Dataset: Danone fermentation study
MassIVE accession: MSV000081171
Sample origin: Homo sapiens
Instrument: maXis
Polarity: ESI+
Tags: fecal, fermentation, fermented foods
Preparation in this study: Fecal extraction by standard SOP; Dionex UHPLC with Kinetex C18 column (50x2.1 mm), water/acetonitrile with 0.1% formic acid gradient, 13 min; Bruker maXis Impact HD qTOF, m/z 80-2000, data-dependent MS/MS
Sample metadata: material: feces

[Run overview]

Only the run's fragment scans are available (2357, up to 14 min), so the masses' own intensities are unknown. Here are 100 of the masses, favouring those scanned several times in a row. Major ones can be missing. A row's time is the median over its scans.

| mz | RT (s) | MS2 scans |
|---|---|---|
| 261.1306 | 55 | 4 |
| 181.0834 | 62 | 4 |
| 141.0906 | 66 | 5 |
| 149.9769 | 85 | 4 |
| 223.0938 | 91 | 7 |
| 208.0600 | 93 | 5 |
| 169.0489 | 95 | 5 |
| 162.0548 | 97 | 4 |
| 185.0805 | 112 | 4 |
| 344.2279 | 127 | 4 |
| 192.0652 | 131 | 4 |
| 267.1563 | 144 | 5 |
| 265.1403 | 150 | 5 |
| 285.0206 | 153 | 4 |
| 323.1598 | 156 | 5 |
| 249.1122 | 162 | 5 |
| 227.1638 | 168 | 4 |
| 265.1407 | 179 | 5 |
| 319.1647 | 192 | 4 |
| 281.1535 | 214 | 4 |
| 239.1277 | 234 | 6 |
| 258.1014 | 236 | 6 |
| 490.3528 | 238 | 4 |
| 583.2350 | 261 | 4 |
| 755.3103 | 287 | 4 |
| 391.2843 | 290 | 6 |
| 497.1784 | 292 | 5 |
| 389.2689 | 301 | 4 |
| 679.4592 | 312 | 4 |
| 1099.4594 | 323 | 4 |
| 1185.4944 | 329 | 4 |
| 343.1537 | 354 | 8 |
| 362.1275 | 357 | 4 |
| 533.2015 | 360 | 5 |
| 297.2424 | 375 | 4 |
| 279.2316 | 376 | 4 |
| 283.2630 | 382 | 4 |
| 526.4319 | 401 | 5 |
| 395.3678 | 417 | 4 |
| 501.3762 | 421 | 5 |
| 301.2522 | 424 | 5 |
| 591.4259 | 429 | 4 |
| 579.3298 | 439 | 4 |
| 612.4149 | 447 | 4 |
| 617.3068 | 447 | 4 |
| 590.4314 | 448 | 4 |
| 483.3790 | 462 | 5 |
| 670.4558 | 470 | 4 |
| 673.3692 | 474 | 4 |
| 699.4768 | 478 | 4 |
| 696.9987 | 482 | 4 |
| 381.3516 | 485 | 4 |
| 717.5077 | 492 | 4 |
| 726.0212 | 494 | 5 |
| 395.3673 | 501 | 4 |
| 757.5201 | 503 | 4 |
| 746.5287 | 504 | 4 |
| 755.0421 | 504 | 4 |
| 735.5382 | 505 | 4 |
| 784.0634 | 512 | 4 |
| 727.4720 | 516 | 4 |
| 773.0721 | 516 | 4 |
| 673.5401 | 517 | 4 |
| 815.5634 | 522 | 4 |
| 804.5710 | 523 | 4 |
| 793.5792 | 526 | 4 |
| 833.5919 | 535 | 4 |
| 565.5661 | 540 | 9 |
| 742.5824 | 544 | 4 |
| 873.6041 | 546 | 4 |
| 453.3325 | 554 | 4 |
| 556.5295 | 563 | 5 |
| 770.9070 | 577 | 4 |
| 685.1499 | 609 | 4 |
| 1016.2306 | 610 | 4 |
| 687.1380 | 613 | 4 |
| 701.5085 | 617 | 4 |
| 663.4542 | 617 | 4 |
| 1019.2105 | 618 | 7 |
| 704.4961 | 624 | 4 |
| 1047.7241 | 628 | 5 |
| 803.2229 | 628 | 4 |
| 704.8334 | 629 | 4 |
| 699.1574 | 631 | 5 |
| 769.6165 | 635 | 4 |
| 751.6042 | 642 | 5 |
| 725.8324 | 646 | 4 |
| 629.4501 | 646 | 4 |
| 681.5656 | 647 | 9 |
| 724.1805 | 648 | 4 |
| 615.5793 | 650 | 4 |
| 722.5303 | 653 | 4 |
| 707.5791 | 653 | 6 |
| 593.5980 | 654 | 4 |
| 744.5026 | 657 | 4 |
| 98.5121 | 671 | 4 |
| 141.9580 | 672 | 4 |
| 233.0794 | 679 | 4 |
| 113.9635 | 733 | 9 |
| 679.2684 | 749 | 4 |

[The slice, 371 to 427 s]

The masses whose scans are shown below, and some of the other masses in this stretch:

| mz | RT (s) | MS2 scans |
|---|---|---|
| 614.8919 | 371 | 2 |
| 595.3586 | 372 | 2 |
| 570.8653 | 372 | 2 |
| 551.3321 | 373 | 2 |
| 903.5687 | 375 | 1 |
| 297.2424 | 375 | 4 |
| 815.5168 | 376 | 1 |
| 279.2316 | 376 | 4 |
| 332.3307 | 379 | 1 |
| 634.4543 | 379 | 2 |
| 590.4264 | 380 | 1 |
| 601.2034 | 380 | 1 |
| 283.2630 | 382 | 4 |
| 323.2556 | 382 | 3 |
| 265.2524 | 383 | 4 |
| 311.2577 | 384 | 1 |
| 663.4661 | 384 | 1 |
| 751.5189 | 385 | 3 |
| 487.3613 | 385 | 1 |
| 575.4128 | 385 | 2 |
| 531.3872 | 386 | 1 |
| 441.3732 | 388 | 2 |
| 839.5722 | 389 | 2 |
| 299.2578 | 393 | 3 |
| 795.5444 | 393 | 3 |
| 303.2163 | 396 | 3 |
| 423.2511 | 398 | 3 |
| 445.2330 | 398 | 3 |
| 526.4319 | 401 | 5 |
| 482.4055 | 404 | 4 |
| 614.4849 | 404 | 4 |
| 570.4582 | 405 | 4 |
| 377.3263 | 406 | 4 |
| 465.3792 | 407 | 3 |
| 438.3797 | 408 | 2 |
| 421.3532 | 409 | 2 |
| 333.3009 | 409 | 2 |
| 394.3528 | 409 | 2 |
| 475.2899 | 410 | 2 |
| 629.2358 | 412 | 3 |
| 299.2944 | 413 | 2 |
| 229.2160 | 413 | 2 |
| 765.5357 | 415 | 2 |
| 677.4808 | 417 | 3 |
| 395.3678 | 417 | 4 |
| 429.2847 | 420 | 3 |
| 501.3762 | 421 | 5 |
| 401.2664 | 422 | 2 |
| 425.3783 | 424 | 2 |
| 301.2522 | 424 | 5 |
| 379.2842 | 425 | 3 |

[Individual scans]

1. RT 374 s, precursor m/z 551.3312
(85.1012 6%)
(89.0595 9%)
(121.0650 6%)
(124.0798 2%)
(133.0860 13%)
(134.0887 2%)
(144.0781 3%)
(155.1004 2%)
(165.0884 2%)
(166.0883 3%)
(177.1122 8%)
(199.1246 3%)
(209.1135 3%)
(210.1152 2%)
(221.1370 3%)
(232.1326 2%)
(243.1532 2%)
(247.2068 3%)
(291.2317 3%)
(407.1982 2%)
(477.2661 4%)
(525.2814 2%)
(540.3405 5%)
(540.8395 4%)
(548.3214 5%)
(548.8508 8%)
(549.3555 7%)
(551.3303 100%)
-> Small ions: 133.0860 C6H13O3+, 121.0650 C8H9O+, 89.0595 C4H9O2+, 85.1012 C6H13+. Commonly read as 133.0860 (polyethylene glycol unit), 89.0595 (polyethylene glycol unit), though other structures fit. No formula scored well. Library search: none.

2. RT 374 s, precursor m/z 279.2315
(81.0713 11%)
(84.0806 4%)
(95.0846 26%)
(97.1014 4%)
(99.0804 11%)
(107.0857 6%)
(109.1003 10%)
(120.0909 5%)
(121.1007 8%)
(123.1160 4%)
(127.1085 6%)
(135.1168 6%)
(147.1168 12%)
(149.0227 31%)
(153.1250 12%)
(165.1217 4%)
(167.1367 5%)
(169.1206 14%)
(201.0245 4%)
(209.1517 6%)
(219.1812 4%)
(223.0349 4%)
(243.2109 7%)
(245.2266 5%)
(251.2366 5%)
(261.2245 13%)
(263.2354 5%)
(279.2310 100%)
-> Mass differences fit CO to 251.2366, 2 H2O to 243.2109. Small ions: 147.1168 C11H15+, 121.1007 C9H13+, 109.1003 C8H13+, 99.0804 C6H11O+, 95.0846 C7H11+. No formula scored well. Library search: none.

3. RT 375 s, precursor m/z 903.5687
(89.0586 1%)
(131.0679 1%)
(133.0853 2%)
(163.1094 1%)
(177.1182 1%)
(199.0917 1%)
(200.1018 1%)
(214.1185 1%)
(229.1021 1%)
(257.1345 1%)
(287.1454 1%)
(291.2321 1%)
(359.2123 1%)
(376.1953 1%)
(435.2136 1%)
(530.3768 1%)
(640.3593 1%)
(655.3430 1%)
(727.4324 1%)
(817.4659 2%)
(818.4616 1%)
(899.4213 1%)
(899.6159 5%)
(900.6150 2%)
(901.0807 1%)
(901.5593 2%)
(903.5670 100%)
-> Tentative composition C45H84NaO16+. Another ion of the same compound would help confirm this.

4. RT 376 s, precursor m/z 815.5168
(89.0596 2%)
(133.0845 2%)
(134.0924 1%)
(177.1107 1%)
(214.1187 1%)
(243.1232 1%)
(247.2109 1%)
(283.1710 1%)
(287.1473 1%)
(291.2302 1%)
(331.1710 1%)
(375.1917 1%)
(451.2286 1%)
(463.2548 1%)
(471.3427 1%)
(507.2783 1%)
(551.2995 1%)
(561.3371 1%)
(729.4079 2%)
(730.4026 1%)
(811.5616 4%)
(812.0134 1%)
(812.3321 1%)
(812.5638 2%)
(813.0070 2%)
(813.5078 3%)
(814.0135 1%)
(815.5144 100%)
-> Tentative composition C41H76NaO14+. Another ion of the same compound would help confirm this.

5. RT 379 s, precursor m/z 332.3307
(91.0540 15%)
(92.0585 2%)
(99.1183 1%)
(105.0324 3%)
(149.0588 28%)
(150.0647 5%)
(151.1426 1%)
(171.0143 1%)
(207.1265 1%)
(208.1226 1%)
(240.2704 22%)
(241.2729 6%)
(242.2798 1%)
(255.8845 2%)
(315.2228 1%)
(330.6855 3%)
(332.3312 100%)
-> Composition C23H42N+; not identified further. This scan alone may not settle the call.

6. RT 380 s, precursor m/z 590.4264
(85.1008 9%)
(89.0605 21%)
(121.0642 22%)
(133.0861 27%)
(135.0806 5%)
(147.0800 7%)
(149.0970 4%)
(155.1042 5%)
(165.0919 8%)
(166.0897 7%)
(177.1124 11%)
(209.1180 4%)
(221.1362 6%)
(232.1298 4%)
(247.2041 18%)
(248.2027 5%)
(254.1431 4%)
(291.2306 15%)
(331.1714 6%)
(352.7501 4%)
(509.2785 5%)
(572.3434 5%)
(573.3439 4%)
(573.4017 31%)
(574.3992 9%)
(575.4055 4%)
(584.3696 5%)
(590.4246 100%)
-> Tentative composition C31H60NO9+. This scan alone may not settle the call.

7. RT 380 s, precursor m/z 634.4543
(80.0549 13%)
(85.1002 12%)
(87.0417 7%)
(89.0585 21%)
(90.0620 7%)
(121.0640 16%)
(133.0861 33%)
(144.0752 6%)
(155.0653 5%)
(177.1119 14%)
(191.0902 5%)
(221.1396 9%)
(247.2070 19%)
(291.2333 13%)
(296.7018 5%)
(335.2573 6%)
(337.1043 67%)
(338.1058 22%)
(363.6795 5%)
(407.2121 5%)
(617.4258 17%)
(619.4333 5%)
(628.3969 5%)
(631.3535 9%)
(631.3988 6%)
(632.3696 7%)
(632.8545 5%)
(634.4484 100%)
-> Mass differences fit NH3 to 617.4258. Tentative composition C33H64NO10+. This scan alone may not settle the call.

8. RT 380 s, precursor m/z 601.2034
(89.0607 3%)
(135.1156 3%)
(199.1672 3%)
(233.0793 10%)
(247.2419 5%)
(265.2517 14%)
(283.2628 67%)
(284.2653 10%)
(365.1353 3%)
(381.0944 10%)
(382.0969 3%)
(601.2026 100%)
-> Tentative composition C32H34NaO10+. This scan alone may not settle the call.

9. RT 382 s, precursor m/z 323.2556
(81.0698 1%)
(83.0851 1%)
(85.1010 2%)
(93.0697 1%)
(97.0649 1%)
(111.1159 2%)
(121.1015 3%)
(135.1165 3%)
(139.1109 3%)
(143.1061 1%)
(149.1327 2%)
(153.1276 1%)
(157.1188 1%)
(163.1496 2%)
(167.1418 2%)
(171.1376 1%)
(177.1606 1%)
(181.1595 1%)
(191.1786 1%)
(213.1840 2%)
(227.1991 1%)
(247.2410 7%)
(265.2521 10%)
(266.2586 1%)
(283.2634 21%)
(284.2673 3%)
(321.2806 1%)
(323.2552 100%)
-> Tentative composition C18H36NaO3+. Confidence 0.85.

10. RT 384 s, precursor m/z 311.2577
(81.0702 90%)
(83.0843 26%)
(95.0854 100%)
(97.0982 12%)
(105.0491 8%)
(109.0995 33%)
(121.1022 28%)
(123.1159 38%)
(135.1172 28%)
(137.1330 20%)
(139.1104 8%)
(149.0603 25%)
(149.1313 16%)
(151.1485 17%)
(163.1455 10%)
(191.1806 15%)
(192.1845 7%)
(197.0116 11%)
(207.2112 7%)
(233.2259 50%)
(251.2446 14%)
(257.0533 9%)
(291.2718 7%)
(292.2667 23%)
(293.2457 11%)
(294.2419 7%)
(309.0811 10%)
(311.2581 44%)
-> Mass differences fit H2O to 293.2457. Composition C19H35O3+; not identified further. This scan alone may not settle the call. Confidence 0.96.

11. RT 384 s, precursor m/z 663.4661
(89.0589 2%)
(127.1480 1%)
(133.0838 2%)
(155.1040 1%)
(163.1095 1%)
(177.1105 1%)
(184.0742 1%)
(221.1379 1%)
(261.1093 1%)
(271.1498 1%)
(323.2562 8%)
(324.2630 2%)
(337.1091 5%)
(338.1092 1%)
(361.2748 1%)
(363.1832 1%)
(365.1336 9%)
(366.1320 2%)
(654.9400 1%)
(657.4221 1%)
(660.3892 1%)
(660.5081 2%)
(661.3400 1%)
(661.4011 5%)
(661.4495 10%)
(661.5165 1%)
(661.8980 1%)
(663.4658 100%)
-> Tentative composition C33H68NaO11+. Another ion of the same compound would help confirm this.

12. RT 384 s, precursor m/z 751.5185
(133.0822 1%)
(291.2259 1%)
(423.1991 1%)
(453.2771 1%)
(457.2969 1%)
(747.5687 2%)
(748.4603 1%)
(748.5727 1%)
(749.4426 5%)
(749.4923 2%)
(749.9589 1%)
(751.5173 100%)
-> Tentative composition C37H76NaO13+. Another ion of the same compound would help confirm this.

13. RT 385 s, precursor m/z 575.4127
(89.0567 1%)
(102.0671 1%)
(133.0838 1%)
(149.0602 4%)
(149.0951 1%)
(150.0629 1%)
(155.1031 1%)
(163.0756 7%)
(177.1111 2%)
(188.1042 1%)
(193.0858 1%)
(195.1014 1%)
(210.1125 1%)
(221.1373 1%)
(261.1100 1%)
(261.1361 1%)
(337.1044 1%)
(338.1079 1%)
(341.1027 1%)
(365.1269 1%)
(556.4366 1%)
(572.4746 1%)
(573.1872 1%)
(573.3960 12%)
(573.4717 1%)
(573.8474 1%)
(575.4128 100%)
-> Tentative composition C29H60NaO9+. Another ion of the same compound would help confirm this.

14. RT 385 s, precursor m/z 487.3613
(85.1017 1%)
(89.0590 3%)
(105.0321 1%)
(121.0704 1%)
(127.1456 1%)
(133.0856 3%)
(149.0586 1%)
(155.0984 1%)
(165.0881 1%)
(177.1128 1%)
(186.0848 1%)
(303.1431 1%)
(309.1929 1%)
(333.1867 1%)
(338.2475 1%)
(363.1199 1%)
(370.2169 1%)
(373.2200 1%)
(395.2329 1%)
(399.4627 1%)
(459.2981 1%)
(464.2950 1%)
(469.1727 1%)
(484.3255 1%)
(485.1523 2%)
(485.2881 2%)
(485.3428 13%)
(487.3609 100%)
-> Tentative composition C25H52NaO7+. Another ion of the same compound would help confirm this.

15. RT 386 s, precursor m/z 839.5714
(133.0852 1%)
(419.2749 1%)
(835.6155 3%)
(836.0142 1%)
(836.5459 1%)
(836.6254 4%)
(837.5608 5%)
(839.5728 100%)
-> Tentative composition C41H84NaO15+. Another ion of the same compound would help confirm this.

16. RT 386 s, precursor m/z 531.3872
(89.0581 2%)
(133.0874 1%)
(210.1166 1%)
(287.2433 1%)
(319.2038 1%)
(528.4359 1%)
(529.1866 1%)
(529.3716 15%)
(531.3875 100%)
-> Tentative composition C27H56NaO8+. Another ion of the same compound would help confirm this.

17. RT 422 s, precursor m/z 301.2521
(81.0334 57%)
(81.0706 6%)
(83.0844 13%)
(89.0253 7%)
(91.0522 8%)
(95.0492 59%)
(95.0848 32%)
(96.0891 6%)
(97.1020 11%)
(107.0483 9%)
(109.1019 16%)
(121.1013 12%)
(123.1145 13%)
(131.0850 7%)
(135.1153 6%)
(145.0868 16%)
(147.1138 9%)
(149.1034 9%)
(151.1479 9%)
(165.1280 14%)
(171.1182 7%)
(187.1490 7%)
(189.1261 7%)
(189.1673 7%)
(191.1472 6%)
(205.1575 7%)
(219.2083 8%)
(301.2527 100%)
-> Assigned ions: 95.0848 C7H11+, 95.0492 C6H7O+, 81.0334 C5H5O+. Composition C21H33O+; not identified further. Confidence 0.93.

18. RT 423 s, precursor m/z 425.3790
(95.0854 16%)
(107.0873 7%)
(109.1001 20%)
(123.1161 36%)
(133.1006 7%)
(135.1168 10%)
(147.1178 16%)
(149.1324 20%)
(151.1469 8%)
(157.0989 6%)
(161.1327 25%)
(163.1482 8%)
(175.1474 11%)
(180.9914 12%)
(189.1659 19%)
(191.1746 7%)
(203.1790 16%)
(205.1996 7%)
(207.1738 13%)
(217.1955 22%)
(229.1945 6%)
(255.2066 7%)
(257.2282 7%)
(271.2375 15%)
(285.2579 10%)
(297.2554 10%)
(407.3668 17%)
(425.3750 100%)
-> Assigned ions: 217.1955 C16H25+, 161.1327 C12H17+, 123.1161 C9H15+. Composition C30H49O+; not identified further. Confidence 1.00.

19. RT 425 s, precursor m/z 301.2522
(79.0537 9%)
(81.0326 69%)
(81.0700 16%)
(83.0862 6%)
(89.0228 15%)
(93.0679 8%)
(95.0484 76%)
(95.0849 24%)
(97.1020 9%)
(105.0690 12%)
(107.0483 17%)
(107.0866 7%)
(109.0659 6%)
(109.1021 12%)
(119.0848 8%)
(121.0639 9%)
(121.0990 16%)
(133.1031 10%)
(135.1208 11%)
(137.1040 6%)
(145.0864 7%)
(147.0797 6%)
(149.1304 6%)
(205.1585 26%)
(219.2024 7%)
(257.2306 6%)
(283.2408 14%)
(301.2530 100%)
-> Peaks explained: 205.1585 C14H21O+, 95.0484 C6H7O+, 81.0326 C5H5O+. Composition C21H33O+; not identified further. Confidence 0.98.

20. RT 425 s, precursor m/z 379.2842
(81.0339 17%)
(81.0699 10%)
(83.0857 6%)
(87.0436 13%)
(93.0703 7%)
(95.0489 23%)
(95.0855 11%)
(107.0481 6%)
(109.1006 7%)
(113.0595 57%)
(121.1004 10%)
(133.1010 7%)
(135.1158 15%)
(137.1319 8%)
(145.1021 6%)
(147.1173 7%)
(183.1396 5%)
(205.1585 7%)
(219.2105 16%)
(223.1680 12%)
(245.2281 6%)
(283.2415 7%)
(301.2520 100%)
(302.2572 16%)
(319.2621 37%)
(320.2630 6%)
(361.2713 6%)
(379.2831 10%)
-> Assigned ions: 301.2520 C21H33O+, 113.0595 C6H9O2+. Composition C23H39O4+; not identified further. Confidence 1.00.

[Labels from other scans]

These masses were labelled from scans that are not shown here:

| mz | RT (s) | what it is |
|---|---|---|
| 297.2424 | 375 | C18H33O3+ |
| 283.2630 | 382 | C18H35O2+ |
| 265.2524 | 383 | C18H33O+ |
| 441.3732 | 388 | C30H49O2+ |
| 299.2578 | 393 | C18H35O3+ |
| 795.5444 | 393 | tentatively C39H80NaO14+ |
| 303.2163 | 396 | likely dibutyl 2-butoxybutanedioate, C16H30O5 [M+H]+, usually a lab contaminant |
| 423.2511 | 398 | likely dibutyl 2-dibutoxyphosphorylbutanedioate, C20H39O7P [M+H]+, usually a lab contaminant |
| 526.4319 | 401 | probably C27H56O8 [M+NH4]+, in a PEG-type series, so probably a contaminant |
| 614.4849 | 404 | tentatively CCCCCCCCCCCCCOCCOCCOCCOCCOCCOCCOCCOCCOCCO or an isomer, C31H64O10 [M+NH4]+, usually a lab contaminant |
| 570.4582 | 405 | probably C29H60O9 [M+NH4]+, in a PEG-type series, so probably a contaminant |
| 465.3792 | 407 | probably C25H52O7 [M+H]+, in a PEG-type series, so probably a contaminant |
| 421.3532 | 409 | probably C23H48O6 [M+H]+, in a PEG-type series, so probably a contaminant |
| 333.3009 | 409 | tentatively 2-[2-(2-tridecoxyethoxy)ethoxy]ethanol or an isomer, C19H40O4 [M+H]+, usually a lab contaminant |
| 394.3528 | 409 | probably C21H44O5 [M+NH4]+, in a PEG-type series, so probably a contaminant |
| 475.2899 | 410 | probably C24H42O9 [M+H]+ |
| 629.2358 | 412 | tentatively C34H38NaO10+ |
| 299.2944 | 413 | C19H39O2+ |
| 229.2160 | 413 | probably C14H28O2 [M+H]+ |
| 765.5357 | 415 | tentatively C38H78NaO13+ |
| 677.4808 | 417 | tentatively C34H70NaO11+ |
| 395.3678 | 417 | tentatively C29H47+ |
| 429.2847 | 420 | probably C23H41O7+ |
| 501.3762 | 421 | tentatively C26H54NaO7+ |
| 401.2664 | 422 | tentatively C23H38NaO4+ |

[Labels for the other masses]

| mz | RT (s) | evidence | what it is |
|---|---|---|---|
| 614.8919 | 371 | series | likely a PEG-type polymer or detergent, one of a series with steps of C2H4O |
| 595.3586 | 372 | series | likely a PEG-type polymer or detergent, one of a series with steps of C2H4O |
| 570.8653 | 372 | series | likely a PEG-type polymer or detergent, one of a series with steps of C2H4O |
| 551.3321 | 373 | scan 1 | unknown |
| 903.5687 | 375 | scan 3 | tentatively C45H84NaO16+ |
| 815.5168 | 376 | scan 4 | tentatively C41H76NaO14+ |
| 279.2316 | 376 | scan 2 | unknown |
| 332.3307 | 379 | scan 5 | probably C23H42N+ |
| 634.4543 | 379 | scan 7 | tentatively C33H64NO10+ |
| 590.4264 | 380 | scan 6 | tentatively C31H60NO9+ |
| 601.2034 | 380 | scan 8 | tentatively C32H34NaO10+ |
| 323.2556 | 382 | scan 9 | tentatively C18H36NaO3+ |
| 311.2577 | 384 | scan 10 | probably C19H35O3+ |
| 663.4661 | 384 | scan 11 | tentatively C33H68NaO11+ |
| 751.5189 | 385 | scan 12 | tentatively C37H76NaO13+ |
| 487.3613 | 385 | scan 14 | tentatively C25H52NaO7+ |
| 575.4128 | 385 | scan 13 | tentatively C29H60NaO9+ |
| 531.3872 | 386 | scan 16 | tentatively C27H56NaO8+ |
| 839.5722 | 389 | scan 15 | tentatively C41H84NaO15+ |
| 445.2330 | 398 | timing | probably [M+Na]+ of the molecule that gives 423.2511 (likely dibutyl 2-dibutoxyphosphorylbutanedioate), usually a lab contaminant |
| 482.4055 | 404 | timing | probably [M+NH4]+ of the molecule that gives 465.3792 (C25H52O7), in a PEG-type series, so probably a contaminant |
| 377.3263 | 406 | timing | probably [M+H]+ of the molecule that gives 394.3528 (C21H44O5), in a PEG-type series, so probably a contaminant |
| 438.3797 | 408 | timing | probably [M+NH4]+ of the molecule that gives 421.3532 (C23H48O6), in a PEG-type series, so probably a contaminant |
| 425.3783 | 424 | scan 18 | C30H49O+ |
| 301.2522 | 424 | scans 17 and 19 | C21H33O+ |
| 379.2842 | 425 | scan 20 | C23H39O4+ |

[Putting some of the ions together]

- At 398 s, 2 masses probably come from one molecule, likely dibutyl 2-dibutoxyphosphorylbutanedioate (C20H39O7P), usually a lab contaminant: 423.2511 [M+H]+ and 445.2330 [M+Na]+.
- At 407 s, 2 masses probably come from one molecule, C25H52O7, in a PEG-type series, so probably a contaminant: 465.3792 [M+H]+ and 482.4055 [M+NH4]+.
- At 409 s, 2 masses probably come from one molecule, C23H48O6, in a PEG-type series, so probably a contaminant: 421.3532 [M+H]+ and 438.3797 [M+NH4]+.
- At 409 s, 2 masses probably come from one molecule, C21H44O5, in a PEG-type series, so probably a contaminant: 394.3528 [M+NH4]+ and 377.3263 [M+H]+.